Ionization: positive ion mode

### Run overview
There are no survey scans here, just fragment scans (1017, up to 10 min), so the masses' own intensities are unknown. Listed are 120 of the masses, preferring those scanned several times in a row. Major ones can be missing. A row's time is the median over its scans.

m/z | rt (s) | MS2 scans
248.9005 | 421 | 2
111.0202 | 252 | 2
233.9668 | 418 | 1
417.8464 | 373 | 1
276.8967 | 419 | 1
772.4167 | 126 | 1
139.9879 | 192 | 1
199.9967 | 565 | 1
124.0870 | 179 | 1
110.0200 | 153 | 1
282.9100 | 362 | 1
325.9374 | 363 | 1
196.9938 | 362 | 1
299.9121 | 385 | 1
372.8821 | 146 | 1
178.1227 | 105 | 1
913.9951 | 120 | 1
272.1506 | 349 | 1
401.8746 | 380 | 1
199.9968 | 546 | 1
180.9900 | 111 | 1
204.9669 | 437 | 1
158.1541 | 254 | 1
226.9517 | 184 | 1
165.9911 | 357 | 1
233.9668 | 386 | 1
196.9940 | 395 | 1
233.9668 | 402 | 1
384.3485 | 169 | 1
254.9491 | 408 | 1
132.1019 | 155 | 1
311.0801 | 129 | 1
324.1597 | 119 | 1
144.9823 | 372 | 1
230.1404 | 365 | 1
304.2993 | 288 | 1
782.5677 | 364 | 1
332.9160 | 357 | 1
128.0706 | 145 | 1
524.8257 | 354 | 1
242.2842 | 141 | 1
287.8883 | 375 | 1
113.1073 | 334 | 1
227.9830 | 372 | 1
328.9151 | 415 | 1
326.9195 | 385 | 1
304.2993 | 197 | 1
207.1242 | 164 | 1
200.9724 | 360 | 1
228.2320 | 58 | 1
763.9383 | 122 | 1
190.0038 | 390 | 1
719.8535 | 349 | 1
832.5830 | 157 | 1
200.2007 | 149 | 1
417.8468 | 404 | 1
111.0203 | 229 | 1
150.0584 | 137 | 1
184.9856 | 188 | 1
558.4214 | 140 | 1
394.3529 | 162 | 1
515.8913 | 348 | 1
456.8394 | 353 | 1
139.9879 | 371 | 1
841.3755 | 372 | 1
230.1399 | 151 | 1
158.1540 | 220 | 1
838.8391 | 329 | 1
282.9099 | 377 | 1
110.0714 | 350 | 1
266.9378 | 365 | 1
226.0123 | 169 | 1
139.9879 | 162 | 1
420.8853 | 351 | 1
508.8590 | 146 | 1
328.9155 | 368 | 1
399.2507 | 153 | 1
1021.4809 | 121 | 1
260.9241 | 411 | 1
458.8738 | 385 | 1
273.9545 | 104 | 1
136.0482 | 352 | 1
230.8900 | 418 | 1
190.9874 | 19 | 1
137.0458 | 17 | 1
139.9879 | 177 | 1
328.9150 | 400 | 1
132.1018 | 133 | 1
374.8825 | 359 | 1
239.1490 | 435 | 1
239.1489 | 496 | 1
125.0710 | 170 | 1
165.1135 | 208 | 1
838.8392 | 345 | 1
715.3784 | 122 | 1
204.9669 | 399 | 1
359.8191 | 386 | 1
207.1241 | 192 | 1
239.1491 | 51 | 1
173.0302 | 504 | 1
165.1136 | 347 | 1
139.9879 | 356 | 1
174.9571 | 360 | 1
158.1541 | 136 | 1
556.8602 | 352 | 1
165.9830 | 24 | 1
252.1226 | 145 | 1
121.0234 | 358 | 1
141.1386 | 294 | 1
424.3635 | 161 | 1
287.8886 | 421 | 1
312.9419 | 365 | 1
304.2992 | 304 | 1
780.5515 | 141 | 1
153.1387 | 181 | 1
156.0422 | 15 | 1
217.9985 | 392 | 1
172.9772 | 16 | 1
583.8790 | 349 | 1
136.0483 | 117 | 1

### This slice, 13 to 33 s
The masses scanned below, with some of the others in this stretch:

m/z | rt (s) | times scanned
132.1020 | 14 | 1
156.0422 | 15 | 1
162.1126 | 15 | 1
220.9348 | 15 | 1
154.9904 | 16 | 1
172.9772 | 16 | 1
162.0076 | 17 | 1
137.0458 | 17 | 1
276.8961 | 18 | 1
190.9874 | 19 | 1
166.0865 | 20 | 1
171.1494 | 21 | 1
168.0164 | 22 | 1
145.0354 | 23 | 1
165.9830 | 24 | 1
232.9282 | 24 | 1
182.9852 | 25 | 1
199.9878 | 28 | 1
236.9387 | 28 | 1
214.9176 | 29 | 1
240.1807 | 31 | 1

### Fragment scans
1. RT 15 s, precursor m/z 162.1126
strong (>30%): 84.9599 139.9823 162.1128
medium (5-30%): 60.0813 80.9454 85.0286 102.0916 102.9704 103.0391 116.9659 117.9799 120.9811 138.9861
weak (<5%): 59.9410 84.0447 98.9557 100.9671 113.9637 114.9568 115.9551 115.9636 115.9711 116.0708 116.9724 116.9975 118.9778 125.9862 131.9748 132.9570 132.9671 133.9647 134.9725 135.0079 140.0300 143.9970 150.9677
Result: Composition C7H16NO3+; not identified further. Some main peaks are unassigned, so the spectrum may be mixed.

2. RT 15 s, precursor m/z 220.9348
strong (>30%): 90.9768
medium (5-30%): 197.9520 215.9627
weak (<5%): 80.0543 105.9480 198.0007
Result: Reads as inorganic or metal-containing ion.

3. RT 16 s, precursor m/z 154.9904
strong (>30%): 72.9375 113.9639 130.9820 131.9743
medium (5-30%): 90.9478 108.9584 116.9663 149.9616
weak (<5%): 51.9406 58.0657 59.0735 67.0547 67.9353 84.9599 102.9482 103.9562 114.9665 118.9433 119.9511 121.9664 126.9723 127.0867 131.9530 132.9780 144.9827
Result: Reads as inorganic or metal-containing ion.

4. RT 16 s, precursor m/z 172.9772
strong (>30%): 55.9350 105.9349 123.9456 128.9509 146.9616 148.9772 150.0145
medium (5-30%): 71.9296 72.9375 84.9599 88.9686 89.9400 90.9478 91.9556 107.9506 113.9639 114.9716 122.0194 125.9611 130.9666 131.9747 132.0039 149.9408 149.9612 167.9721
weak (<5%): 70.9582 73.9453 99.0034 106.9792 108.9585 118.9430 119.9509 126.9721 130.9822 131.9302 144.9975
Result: Reads as inorganic or metal-containing ion.

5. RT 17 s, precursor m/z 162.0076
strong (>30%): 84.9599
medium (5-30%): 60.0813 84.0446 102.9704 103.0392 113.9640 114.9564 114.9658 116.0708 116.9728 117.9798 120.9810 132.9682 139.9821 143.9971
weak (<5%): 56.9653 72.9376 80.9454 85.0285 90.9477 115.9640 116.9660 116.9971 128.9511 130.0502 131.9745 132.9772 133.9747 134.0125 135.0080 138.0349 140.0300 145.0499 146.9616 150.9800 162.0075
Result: Reads as inorganic or metal-containing ion.

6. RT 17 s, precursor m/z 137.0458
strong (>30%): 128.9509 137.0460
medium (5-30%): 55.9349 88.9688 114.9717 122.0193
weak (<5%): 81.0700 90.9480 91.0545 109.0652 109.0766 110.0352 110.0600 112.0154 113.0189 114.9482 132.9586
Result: Composition C5H5N4O+; not identified further. This scan alone may not settle the call.

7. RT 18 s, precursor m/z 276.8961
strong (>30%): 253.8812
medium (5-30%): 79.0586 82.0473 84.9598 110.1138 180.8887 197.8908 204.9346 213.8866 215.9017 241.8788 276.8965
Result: Reads as inorganic or metal-containing ion.

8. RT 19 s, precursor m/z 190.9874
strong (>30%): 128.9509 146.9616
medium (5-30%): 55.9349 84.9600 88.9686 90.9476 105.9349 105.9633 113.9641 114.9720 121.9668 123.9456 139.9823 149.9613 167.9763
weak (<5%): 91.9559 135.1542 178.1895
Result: Reads as inorganic or metal-containing ion.

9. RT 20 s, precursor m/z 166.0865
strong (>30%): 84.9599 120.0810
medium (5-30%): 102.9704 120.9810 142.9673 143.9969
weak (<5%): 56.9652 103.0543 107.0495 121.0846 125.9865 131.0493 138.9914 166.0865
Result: Composition C9H12NO2+; not identified further. Some main peaks are unassigned, so the spectrum may be mixed.

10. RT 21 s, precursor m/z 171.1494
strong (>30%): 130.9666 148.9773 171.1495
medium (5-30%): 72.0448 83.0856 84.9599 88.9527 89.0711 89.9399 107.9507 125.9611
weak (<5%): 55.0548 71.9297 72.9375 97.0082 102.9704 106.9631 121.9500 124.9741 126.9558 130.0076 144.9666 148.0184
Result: Ion formula probably C9H19N2O+. Some main peaks are unassigned, so the spectrum may be mixed.

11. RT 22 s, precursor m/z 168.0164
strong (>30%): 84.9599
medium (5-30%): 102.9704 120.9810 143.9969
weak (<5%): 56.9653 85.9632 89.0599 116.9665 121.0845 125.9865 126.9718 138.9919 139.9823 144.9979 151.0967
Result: Reads as inorganic or metal-containing ion.

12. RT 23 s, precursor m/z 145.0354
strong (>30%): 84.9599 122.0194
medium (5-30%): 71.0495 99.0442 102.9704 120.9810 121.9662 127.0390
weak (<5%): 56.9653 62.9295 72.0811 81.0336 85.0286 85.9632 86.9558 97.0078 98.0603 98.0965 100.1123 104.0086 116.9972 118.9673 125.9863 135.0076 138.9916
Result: No confident match or formula.

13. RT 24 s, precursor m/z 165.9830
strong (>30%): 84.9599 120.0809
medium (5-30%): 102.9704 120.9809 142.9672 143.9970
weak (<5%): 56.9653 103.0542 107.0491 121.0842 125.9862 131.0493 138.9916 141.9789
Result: Reads as inorganic or metal-containing ion. This scan alone may not settle the call.

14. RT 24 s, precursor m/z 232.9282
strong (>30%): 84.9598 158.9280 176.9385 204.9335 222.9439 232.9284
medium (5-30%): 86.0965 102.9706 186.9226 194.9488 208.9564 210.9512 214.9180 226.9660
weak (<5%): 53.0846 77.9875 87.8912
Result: Reads as inorganic or metal-containing ion.

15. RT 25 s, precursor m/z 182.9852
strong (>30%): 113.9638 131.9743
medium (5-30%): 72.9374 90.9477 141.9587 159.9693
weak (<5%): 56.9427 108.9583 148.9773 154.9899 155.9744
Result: Reads as inorganic or metal-containing ion.

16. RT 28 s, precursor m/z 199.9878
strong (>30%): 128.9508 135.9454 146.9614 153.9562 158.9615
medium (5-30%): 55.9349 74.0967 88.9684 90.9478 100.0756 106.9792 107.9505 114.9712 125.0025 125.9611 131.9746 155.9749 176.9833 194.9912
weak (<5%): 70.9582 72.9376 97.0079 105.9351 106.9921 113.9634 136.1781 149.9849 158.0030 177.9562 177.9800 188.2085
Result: Reads as inorganic or metal-containing ion.

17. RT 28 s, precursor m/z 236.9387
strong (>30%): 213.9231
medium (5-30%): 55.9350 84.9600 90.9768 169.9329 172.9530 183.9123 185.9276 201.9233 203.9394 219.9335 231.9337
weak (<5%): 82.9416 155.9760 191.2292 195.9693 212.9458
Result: Reads as inorganic or metal-containing ion.

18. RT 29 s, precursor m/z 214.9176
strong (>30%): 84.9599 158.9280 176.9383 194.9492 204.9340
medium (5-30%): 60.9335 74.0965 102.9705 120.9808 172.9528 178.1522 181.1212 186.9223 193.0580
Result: Reads as inorganic or metal-containing ion.

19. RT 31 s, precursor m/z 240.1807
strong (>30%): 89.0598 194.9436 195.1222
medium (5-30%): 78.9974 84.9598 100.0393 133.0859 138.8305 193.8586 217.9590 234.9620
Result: C10H26NO5+; most likely C10H22O5 as [M+NH4]+. No structure assigned. Class: Organooxygen compounds.
Peak assignments: 89.0598: C4H9O2+ | 195.1222: C8H19O5+ loss of C2H7N
Possible structures for C10H22O5 [M+NH4]+ (probability): 3,6,9,12-Tetraoxatetradecan-1-ol, CCOCCOCCOCCOCCO: 46% | something else: 54%

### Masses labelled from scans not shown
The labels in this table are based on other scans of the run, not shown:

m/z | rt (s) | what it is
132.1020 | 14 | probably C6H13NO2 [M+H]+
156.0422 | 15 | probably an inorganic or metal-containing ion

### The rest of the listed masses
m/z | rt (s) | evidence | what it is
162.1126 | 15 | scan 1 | probably C7H16NO3+ (the spectrum may be mixed)
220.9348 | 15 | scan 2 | probably an inorganic or metal-containing ion
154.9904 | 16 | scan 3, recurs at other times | probably an inorganic or metal-containing ion (perhaps background, or a peak's tail)
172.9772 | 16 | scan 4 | probably an inorganic or metal-containing ion
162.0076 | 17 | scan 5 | probably an inorganic or metal-containing ion
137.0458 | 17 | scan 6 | probably C5H5N4O+
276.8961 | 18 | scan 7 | probably an inorganic or metal-containing ion
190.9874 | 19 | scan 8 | probably an inorganic or metal-containing ion
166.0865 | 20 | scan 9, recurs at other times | probably C9H12NO2+ (the spectrum may be mixed) (perhaps background, or a peak's tail)
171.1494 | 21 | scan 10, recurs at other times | tentatively C9H19N2O+ (the spectrum may be mixed) (perhaps background, or a peak's tail)
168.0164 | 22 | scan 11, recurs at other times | probably an inorganic or metal-containing ion (perhaps background, or a peak's tail)
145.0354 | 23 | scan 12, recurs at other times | no label (perhaps background, or a peak's tail)
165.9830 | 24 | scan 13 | probably an inorganic or metal-containing ion
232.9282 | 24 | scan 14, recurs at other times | probably an inorganic or metal-containing ion (perhaps background, or a peak's tail)
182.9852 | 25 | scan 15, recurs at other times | probably an inorganic or metal-containing ion (perhaps background, or a peak's tail)
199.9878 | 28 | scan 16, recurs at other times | probably an inorganic or metal-containing ion (perhaps background, or a peak's tail)
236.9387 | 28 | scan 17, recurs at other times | probably an inorganic or metal-containing ion (perhaps background, or a peak's tail)
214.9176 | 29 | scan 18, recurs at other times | probably an inorganic or metal-containing ion (perhaps background, or a peak's tail)
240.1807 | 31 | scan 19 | probably C10H22O5 [M+NH4]+